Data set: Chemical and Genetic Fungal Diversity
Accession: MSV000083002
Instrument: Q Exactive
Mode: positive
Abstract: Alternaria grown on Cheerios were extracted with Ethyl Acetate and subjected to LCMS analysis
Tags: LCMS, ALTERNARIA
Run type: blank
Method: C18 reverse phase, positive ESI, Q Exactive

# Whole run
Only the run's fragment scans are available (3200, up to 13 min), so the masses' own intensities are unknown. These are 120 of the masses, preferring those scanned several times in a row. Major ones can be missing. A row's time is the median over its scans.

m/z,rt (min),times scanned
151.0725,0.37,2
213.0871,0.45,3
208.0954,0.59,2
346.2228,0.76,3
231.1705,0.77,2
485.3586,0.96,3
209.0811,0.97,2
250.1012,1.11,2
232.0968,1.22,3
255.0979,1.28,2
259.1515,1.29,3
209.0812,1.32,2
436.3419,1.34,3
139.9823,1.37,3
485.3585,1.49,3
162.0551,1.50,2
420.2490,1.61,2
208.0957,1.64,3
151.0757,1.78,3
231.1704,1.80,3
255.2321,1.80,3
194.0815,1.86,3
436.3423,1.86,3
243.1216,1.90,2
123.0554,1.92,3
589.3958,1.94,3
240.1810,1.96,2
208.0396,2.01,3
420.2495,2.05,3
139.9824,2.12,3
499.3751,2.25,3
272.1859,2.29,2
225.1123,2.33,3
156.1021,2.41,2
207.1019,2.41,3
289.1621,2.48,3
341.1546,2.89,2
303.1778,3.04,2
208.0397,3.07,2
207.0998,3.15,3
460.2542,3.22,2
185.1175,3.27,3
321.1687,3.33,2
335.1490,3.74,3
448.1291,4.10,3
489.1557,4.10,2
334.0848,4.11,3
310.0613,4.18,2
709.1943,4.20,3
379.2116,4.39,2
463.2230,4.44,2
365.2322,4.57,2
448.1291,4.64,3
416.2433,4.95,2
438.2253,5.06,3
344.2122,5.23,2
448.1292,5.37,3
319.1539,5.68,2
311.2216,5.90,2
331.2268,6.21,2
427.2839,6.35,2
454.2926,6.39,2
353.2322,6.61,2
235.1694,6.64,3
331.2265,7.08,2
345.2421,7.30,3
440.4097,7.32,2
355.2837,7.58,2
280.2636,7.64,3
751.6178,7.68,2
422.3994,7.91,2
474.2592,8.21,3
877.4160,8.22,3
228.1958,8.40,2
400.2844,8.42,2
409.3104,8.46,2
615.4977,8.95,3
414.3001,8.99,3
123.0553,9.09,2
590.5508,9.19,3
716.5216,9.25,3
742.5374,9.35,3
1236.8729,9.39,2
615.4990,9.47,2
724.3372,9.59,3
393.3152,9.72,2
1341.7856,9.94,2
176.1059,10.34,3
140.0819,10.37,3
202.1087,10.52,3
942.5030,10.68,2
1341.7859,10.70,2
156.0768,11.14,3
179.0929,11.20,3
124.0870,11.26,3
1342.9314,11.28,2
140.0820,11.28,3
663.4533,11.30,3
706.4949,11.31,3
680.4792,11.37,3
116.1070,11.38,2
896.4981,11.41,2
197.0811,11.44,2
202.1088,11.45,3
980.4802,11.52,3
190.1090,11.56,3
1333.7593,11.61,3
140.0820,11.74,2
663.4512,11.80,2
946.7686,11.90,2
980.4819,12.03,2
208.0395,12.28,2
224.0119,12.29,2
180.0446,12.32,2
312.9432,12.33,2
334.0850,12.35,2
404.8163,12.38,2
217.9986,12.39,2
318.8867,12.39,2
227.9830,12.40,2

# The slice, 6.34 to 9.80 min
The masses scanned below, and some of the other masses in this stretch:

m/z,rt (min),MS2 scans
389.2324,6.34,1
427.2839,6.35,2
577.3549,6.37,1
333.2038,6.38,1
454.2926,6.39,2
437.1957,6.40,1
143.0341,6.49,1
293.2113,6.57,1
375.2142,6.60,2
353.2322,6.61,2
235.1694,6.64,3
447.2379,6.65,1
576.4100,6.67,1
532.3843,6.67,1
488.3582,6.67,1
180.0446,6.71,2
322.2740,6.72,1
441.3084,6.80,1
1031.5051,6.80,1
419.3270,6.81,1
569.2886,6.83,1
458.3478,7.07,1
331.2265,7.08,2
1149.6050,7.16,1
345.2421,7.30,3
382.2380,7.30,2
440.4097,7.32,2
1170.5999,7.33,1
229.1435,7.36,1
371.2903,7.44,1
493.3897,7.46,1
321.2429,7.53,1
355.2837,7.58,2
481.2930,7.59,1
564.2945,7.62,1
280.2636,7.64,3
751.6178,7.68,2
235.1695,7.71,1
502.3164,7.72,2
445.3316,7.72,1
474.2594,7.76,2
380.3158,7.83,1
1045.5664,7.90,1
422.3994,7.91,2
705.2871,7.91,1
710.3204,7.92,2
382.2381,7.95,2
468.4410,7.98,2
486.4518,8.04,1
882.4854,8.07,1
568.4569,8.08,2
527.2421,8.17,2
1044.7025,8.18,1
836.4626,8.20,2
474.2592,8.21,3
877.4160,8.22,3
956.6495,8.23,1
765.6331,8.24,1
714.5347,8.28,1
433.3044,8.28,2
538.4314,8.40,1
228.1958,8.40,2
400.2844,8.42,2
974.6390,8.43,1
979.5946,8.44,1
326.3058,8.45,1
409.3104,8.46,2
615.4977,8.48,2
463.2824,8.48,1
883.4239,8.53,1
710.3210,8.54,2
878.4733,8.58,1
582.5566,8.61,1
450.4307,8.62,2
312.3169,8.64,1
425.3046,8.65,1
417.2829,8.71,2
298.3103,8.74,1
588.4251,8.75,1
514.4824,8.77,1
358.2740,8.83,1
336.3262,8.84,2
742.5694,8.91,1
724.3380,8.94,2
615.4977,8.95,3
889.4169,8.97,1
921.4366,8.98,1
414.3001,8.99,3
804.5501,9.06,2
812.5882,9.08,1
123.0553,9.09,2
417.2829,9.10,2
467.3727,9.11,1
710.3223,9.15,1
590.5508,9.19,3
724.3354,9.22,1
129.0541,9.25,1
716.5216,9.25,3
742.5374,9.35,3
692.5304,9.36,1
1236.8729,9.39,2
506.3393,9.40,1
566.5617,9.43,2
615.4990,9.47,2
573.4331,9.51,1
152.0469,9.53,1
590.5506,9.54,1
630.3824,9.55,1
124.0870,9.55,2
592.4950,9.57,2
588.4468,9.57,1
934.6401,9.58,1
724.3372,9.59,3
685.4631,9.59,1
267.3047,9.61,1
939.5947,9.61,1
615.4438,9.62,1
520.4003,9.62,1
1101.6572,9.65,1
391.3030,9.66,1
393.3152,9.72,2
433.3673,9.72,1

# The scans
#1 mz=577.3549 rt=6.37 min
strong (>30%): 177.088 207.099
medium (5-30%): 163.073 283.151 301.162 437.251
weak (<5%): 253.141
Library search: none. No confident formula.

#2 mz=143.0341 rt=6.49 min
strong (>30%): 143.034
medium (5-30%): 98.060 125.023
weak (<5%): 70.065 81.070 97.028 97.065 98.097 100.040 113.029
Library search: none. No confident formula. Precursor loses H2O to 125.023, CH2O2 to 97.028. By mass alone: 125.023 C6H5O3+, 97.028 C5H5O2+.

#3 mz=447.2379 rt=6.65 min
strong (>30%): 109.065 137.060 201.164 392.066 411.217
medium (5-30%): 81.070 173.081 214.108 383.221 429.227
Tentative composition C25H35O7+.
Peak assignments: 81.070 C6H9+; 109.065 C7H9O+; 137.060 C8H9O2+; 173.081 C8H13O4+; 201.164 C15H21+; 383.221 C24H31O4+ (CH2O2 + H2O lost); 411.217 C25H31O5+ (2 H2O lost); 429.227 C25H33O6+ (H2O lost)

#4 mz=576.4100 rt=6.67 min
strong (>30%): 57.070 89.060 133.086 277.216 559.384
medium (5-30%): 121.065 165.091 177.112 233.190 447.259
The ion is C30H58NO9+.
Peak assignments: 57.070 C4H9+; 89.060 C4H9O2+; 121.065 C8H9O+; 133.086 C6H13O3+; 165.091 C10H13O2+; 177.112 C8H17O4+; 233.190 C16H25O+; 277.216 C18H29O2+; 447.259 C22H39O9+; 559.384 C30H55O9+ (NH3 lost)

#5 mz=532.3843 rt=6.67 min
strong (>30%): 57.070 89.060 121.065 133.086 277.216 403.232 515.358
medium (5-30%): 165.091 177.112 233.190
The ion is C28H54NO8+.
Peak assignments: 57.070 C4H9+; 121.065 C8H9O+; 165.091 C10H13O2+; 233.190 C16H25O+; 277.216 C18H29O2+; 403.232 C20H35O8+; 515.358 C28H51O8+ (NH3 lost)

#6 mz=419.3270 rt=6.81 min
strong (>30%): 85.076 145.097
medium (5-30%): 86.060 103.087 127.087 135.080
Formula C25H42N2O3 ([M+H]+), rings plus double bonds: 6. No structure assigned.
Peak assignments: 85.076 C4H9N2+; 86.060 C4H8NO+; 103.087 C4H11N2O+; 127.087 C6H11N2O+; 135.080 C9H11O+; 145.097 C6H13N2O2+

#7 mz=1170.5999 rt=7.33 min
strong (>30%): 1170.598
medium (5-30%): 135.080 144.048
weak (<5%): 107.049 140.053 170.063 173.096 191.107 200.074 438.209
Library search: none. No confident formula. By mass alone: 135.080 C9H11O+, 107.049 C7H7O+.

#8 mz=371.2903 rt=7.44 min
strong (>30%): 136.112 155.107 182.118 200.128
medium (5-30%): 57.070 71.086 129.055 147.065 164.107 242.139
The ion is C20H39N2O4+.
Peak assignments: 57.070 C4H9+; 71.086 C5H11+; 129.055 C6H9O3+; 136.112 C9H14N+; 147.065 C6H11O4+; 155.107 C9H15O2+; 164.107 C10H14NO+; 182.118 C10H16NO2+; 200.128 C10H18NO3+; 242.139 C12H20NO4+

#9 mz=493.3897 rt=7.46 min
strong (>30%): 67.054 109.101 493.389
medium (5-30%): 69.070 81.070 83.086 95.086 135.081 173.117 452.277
The ion is C30H53O5+.
Peak assignments: 67.054 C5H7+; 69.070 C5H9+; 81.070 C6H9+; 83.086 C6H11+; 95.086 C7H11+; 109.101 C8H13+; 135.081 C9H11O+; 173.117 C9H17O3+; 493.389 precursor

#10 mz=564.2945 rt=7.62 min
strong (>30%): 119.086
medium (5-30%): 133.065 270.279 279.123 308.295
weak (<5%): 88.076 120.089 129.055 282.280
Tentative composition C33H42NO7+.
Peak assignments: 119.086 C9H11+; 129.055 C6H9O3+; 133.065 C9H9O+; 279.123 C15H19O5+

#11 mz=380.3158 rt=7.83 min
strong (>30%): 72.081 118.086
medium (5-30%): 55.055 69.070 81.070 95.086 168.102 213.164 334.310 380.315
Ion C23H42NO3+, likely [M+H]+ of C23H41NO3; structure open.
Peak assignments: 55.055 C4H7+; 69.070 C5H9+; 72.081 C4H10N+; 81.070 C6H9+; 95.086 C7H11+; 118.086 C5H12NO2+; 168.102 C9H14NO2+; 334.310 C22H40NO+ (CH2O2 lost); 380.315 precursor

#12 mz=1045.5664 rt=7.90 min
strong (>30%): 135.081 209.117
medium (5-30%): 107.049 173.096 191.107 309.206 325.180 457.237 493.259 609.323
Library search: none. No confident formula. By mass alone: 135.081 C9H11O+, 107.049 C7H7O+.

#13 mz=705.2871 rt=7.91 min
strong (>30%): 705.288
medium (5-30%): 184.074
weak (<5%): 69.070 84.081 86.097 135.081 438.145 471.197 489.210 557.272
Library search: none. No confident formula. By mass alone: 135.081 C9H11O+, 86.097 C5H12N+, 84.081 C5H10N+.

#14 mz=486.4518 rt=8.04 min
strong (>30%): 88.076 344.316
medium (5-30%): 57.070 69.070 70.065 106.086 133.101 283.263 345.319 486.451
Tentative composition C29H60NO4+.
Peak assignments: 57.070 C4H9+; 69.070 C5H9+; 70.065 C4H8N+; 88.076 C4H10NO+; 106.086 C4H12NO2+; 133.101 C10H13+; 283.263 C18H35O2+; 344.316 C20H42NO3+; 486.451 precursor

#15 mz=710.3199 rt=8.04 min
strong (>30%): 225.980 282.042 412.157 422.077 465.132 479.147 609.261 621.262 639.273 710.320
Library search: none. No confident formula.

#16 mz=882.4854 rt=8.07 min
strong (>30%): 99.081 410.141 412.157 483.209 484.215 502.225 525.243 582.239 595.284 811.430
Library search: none. No confident formula. By mass alone: 99.081 C6H11O+.

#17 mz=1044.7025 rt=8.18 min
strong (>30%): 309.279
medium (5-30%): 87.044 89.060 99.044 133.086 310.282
Tentative composition C52H102NO19+.
Peak assignments: 87.044 C4H7O2+; 89.060 C4H9O2+; 99.044 C5H7O2+; 133.086 C6H13O3+; 309.279 C20H37O2+

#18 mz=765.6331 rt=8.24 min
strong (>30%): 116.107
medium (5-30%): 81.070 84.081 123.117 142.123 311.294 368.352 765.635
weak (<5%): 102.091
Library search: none. No confident formula. By mass alone: 142.123 C8H16NO+, 123.117 C9H15+, 116.107 C6H14NO+, 84.081 C5H10N+, 81.070 C6H9+.

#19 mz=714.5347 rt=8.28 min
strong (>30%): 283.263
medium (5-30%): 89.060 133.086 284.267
Likely CCCCCCCCCCCCCCCC(=O)OCCOCCOCCOCCOCCOCCOCCOCCOCCOCCO or a close isomer (C36H72O12, [M+NH4]+). Class: Fatty Acyls.
Peak assignments: 89.060 C4H9O2+; 133.086 C6H13O3+; 283.263 C18H35O2+

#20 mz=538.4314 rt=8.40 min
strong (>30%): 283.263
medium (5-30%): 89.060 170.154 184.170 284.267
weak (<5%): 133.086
Tentatively CCCCCCCCCCCCCCCC(=O)OCCOCCOCCOCCOCCOCCO or a related isomer (C28H56O8, [M+NH4]+).
Peak assignments: 170.154 C10H20NO+; 184.170 C11H22NO+; 283.263 C18H35O2+

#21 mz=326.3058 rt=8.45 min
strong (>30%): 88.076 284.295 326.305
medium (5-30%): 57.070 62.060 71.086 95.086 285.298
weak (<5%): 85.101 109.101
The ion is C20H40NO2+.
Peak assignments: 57.070 C4H9+; 62.060 C2H8NO+; 71.086 C5H11+; 85.101 C6H13+; 88.076 C4H10NO+; 95.086 C7H11+; 109.101 C8H13+; 284.295 C18H38NO+ (C2H2O lost); 326.305 precursor

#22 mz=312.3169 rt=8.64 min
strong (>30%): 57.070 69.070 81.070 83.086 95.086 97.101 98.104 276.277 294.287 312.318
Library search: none. No confident formula. By mass alone: 97.101 C7H13+, 95.086 C7H11+, 83.086 C6H11+, 81.070 C6H9+, 69.070 C5H9+, 57.070 C4H9+.

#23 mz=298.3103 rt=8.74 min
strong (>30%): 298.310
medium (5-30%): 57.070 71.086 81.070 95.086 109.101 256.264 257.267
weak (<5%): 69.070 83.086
The ion is C19H40NO+.
Peak assignments: 57.070 C4H9+; 69.070 C5H9+; 71.086 C5H11+; 81.070 C6H9+; 83.086 C6H11+; 95.086 C7H11+; 109.101 C8H13+; 256.264 C16H34NO+ (C3H6 lost); 298.310 precursor
Structure candidates for C19H39NO [M+H]+, most likely first: nonadecanamide, CCCCCCCCCCCCCCCCCCC(N)=O: 0.10; not listed: 0.90

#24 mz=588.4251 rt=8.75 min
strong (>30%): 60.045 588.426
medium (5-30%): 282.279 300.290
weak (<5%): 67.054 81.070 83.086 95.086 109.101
Tentative composition C35H58NO6+.
Peak assignments: 60.045 C2H6NO+; 67.054 C5H7+; 81.070 C6H9+; 83.086 C6H11+; 95.086 C7H11+; 109.101 C8H13+; 282.279 C18H36NO+; 300.290 C18H38NO2+; 588.426 precursor

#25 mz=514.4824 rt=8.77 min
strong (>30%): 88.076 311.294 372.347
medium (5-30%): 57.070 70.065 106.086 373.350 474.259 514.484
Tentative composition C31H64NO4+. This ion alone may not settle the call.
Peak assignments: 57.070 C4H9+; 70.065 C4H8N+; 88.076 C4H10NO+; 106.086 C4H12NO2+; 311.294 C20H39O2+; 372.347 C22H46NO3+; 514.484 precursor

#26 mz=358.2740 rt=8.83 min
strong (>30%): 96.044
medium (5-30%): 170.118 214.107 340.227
Tentative composition C23H36NO2+. This ion alone may not settle the call.
Peak assignments: 96.044 C5H6NO+; 170.118 C9H16NO2+

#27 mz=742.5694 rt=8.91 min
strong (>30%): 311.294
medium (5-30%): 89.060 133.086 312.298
Tentatively CCCCCCCCCCCCCCCCCC(=O)OCCOCCOCCOCCOCCOCCOCCOCCOCCOCCO or a related isomer (C38H76O12, [M+NH4]+).
Peak assignments: 89.060 C4H9O2+; 133.086 C6H13O3+; 311.294 C20H39O2+

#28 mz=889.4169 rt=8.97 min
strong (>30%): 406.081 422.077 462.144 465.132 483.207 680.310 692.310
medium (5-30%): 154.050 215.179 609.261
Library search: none. No confident formula. By mass alone: 154.050 C7H8NO3+.

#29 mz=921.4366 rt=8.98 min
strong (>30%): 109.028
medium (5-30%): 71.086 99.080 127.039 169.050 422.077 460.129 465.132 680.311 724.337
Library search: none. No confident formula. By mass alone: 169.050 C8H9O4+, 127.039 C6H7O3+, 109.028 C6H5O2+, 99.080 C6H11O+, 71.086 C5H11+.

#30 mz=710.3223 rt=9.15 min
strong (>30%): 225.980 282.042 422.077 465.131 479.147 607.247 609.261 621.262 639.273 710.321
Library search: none. No confident formula.

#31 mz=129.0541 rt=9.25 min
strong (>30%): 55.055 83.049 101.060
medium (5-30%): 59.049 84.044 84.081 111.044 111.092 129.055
The ion is C6H9O3+. May be an in-source fragment.
Peak assignments: 55.055 C4H7+ (C2H2O3 lost); 59.049 C3H7O+ (C3H2O2 lost); 83.049 C5H7O+ (CH2O2 lost); 101.060 C5H9O2+ (CO lost); 111.044 C6H7O2+ (H2O lost); 129.055 precursor

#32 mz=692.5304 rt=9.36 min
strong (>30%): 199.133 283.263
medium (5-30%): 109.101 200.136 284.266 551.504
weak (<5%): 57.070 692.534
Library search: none. Candidate ion formulas, none certain: C37H74NO10+, score 0.48. By mass alone: 109.101 C8H13+.

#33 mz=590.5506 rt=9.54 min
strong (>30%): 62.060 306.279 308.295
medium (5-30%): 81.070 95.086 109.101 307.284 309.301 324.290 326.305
Ion C38H72NO3+, likely [M+H]+ of C38H71NO3; structure open.
Peak assignments: 62.060 C2H8NO+; 81.070 C6H9+; 95.086 C7H11+; 109.101 C8H13+; 306.279 C20H36NO+; 308.295 C20H38NO+; 324.290 C20H38NO2+; 326.305 C20H40NO2+

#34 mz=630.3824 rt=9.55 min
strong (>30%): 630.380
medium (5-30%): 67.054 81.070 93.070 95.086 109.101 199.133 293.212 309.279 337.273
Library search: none. No confident formula. By mass alone: 109.101 C8H13+, 95.086 C7H11+, 93.070 C7H9+, 81.070 C6H9+, 67.054 C5H7+.

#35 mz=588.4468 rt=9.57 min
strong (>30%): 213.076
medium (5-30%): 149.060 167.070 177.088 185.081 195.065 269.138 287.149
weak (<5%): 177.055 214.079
Ion C32H62NO8+, likely [M+NH4]+ of C32H58O8; structure open.
Peak assignments: 149.060 C9H9O2+; 167.070 C9H11O3+; 177.055 C10H9O3+; 185.081 C9H13O4+; 195.065 C10H11O4+; 213.076 C10H13O5+; 269.138 C14H21O5+; 287.149 C14H23O6+
Structure candidates for C32H58O8 [M+NH4]+, most likely first: tris(2-ethylhexyl) 2-acetyloxypropane-1,2,3-tricarboxylate, CCCCC(CC)COC(=O)CC(CC(=O)OCC(CC)CCCC)(OC(C)=O)C(=O)OCC(CC)CCCC: 0.27; not listed: 0.73

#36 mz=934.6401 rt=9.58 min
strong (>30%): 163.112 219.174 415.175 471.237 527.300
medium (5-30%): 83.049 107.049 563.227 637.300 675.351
[M+NH4]+ of C56H84O10, probably CC(C)(C)c1cc(CCC(=O)OCC(CO)(COC(=O)CCc2cc(C(C)(C)C)c(O)c(C(C)(C)C)c2)COC(=O)CCc2cc(C(C)(C)C)c(O)c(C(C)(C)C)c2)cc(C(C)(C)C)c1O.
Peak assignments: 83.049 C5H7O+; 107.049 C7H7O+ hydroxybenzyl; 163.112 C11H15O+; 219.174 C15H23O+; 415.175 C23H27O7+; 471.237 C27H35O7+; 527.300 C31H43O7+; 637.300 C36H45O10+
Structure candidates for C56H84O10 [M+NH4]+, most likely first: CC(C)(C)c1cc(CCC(=O)OCC(CO)(COC(=O)CCc2cc(C(C)(C)C)c(O)c(C(C)(C)C)c2)COC(=O)CCc2cc(C(C)(C)C)c(O)c(C(C)(C)C)c2)cc(C(C)(C)C)c1O: 0.75; not listed: 0.25

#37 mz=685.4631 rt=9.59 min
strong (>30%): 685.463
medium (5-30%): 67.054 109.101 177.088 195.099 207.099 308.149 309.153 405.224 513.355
Tentative composition C39H66NaO8+.
Peak assignments: 67.054 C5H7+; 109.101 C8H13+; 177.088 C9H14NaO2+; 195.099 C9H16NaO3+; 207.099 C10H16NaO3+; 405.224 C21H34NaO6+; 513.355 C30H50NaO5+; 685.463 precursor

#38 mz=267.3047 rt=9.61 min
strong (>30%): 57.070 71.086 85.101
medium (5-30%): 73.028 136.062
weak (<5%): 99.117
The ion is C19H39+.
Peak assignments: 57.070 C4H9+; 71.086 C5H11+; 85.101 C6H13+; 99.117 C7H15+

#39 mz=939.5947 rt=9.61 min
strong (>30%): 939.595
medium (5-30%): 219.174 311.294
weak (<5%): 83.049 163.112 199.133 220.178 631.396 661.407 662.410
Appears at about the same time as scan 36, and the two masses fit one molecule, C56H84O10, as [M+NH4]+ there and [M+Na]+ here. Tentatively CC(C)(C)c1cc(CCC(=O)OCC(CO)(COC(=O)CCc2cc(C(C)(C)C)c(O)c(C(C)(C)C)c2)COC(=O)CCc2cc(C(C)(C)C)c(O)c(C(C)(C)C)c2)cc(C(C)(C)C)c1O (C56H84O10, [M+Na]+).
Peak assignments: 83.049 C5H7O+; 163.112 C11H15O+; 199.133 C11H19O3+; 219.174 C15H23O+; 311.294 C20H39O2+; 631.396 C38H56NaO6+; 661.407 C39H58NaO7+; 939.595 precursor
Structure candidates for C56H84O10 [M+Na]+, most likely first: CC(C)(C)c1cc(CCC(=O)OCC(CO)(COC(=O)CCc2cc(C(C)(C)C)c(O)c(C(C)(C)C)c2)COC(=O)CCc2cc(C(C)(C)C)c(O)c(C(C)(C)C)c2)cc(C(C)(C)C)c1O: 0.57; not listed: 0.43

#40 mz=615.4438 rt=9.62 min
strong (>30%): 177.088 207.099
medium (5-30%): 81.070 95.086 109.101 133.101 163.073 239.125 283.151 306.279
Tentative composition C30H59N6O7+.
Peak assignments: 81.070 C6H9+; 95.086 C7H11+; 109.101 C8H13+; 133.101 C10H13+; 163.073 C6H7N6+; 177.088 C7H9N6+; 207.099 C8H11N6O+; 239.125 C9H15N6O2+; 283.151 C11H19N6O3+; 306.279 C20H36NO+

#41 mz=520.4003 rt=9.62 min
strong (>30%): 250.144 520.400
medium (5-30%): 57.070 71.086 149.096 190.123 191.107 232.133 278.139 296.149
Tentative composition C31H54NO5+.
Peak assignments: 57.070 C4H9+; 71.086 C5H11+; 149.096 C10H13O+; 190.123 C12H16NO+; 191.107 C12H15O2+; 232.133 C14H18NO2+; 250.144 C14H20NO3+; 278.139 C15H20NO4+; 296.149 C15H22NO5+; 520.400 precursor

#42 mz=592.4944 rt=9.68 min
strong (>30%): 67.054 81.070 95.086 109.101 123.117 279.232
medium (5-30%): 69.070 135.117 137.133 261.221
Ion C36H66NO5+, likely [M+NH4]+ of C36H62O5; structure open.
Peak assignments: 67.054 C5H7+; 69.070 C5H9+; 81.070 C6H9+; 95.086 C7H11+; 109.101 C8H13+; 123.117 C9H15+; 135.117 C10H15+; 137.133 C10H17+; 261.221 C18H29O+; 279.232 C18H31O2+

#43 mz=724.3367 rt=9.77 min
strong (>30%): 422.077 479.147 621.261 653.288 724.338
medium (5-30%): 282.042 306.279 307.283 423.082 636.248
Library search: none. No confident formula.

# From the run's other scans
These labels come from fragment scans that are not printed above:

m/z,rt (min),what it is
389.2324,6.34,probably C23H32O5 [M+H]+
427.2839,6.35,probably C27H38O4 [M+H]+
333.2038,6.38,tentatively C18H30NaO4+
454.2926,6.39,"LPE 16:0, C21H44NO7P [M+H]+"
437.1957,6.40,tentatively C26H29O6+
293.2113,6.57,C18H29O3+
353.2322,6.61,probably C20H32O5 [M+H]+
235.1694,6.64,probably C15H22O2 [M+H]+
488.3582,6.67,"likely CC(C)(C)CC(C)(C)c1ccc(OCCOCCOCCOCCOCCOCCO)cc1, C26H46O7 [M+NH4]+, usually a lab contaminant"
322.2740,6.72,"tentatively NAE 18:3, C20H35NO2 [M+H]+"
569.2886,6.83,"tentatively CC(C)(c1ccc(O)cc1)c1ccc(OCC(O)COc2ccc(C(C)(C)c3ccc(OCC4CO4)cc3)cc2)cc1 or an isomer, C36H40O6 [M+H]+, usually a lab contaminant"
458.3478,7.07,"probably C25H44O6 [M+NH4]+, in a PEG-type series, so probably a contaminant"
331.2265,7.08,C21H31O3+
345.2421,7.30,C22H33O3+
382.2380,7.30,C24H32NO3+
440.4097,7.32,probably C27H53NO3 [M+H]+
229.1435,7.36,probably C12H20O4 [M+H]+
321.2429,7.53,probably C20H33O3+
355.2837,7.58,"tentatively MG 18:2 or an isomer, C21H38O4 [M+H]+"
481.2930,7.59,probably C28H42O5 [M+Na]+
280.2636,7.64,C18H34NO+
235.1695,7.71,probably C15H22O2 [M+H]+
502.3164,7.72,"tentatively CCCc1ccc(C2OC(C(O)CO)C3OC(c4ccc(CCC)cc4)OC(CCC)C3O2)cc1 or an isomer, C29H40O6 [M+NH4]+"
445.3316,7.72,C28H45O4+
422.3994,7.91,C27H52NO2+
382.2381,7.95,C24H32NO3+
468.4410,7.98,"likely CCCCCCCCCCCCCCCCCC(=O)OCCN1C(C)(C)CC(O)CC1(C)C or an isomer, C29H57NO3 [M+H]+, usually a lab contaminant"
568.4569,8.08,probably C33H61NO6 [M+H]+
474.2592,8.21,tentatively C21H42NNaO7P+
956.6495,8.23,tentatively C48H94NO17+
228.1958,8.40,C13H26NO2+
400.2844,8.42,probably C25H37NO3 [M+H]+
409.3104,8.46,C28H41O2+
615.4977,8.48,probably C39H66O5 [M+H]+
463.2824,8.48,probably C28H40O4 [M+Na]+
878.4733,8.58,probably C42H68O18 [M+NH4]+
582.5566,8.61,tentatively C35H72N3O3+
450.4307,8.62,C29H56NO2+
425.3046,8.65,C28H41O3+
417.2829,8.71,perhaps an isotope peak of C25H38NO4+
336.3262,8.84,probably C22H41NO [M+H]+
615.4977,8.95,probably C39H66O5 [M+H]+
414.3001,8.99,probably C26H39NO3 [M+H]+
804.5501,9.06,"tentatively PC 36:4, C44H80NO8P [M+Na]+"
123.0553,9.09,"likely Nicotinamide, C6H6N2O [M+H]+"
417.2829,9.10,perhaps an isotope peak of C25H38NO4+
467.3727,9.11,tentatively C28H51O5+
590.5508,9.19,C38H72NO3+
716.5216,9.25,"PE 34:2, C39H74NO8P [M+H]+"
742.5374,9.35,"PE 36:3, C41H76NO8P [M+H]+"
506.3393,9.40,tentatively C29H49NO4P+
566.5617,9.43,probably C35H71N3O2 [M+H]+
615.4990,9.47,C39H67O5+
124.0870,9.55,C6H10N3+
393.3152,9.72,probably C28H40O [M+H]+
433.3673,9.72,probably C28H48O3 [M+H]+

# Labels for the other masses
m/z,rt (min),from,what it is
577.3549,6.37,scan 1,no label
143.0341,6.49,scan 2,no label
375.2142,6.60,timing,probably [M+Na]+ of the molecule that gives 353.2322 (C20H32O5)
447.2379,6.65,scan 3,tentatively C25H35O7+
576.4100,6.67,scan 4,C30H58NO9+
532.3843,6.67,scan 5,C28H54NO8+
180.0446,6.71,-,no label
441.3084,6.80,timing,probably [M+Na]+ of the molecule that gives 419.3270 (C25H42N2O3)
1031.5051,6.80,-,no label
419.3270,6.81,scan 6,probably C25H42N2O3 [M+H]+
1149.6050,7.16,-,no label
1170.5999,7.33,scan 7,no label
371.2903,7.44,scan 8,C20H39N2O4+
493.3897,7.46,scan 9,C30H53O5+
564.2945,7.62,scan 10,tentatively C33H42NO7+
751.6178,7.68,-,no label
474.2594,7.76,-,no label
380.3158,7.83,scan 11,probably C23H41NO3 [M+H]+
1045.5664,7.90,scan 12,no label
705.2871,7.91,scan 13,no label
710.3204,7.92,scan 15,no label
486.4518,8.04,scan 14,tentatively C29H60NO4+
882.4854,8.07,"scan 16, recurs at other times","no label (perhaps background, or a peak's tail)"
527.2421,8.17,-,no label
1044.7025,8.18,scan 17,tentatively C52H102NO19+
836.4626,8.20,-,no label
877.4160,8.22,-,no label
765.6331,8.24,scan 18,no label
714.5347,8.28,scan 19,"likely CCCCCCCCCCCCCCCC(=O)OCCOCCOCCOCCOCCOCCOCCOCCOCCOCCO or an isomer, C36H72O12 [M+NH4]+, usually a lab contaminant"
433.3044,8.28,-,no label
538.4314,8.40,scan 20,"tentatively CCCCCCCCCCCCCCCC(=O)OCCOCCOCCOCCOCCOCCO or an isomer, C28H56O8 [M+NH4]+, usually a lab contaminant"
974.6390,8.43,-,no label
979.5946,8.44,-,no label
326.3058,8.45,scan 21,C20H40NO2+
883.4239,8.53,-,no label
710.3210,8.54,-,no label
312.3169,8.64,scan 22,no label
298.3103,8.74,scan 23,C19H40NO+
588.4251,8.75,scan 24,tentatively C35H58NO6+
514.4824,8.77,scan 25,tentatively C31H64NO4+
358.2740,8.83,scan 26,tentatively C23H36NO2+
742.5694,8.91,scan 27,"tentatively CCCCCCCCCCCCCCCCCC(=O)OCCOCCOCCOCCOCCOCCOCCOCCOCCOCCO or an isomer, C38H76O12 [M+NH4]+, usually a lab contaminant"
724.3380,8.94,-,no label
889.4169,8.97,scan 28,no label
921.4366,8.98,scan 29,no label
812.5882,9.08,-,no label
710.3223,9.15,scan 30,no label
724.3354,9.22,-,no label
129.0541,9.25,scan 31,C6H9O3+
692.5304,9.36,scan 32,no label
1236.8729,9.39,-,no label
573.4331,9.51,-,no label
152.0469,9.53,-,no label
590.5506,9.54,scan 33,probably C38H71NO3 [M+H]+
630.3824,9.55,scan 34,no label
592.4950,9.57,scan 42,probably C36H62O5 [M+NH4]+
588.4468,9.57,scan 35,probably C32H58O8 [M+NH4]+
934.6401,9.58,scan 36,"likely CC(C)(C)c1cc(CCC(=O)OCC(CO)(COC(=O)CCc2cc(C(C)(C)C)c(O)c(C(C)(C)C)c2)COC(=O)CCc2cc(C(C)(C)C)c(O)c(C(C)(C)C)c2)cc(C(C)(C)C)c1O, C56H84O10 [M+NH4]+, usually a lab contaminant"
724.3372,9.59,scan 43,no label
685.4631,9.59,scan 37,tentatively C39H66NaO8+
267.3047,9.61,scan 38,C19H39+
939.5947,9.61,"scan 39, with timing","probably [M+Na]+ of the molecule that gives 934.6401 (C56H84O10), usually a lab contaminant"
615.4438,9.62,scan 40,tentatively C30H59N6O7+
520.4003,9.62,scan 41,tentatively C31H54NO5+
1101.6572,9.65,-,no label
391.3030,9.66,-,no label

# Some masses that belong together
- At 6.61 min, 2 masses probably come from one molecule, C20H32O5: 353.2322 [M+H]+ and 375.2142 [M+Na]+.
- At 6.81 min, 2 masses probably come from one molecule, C25H42N2O3: 419.3270 [M+H]+ and 441.3084 [M+Na]+.
- At 9.58 min, 2 masses probably come from one molecule, likely CC(C)(C)c1cc(CCC(=O)OCC(CO)(COC(=O)CCc2cc(C(C)(C)C)c(O)c(C(C)(C)C)c2)COC(=O)CCc2cc(C(C)(C)C)c(O)c(C(C)(C)C)c2)cc(C(C)(C)C)c1O (C56H84O10), usually a lab contaminant: 934.6401 [M+NH4]+ and 939.5947 [M+Na]+.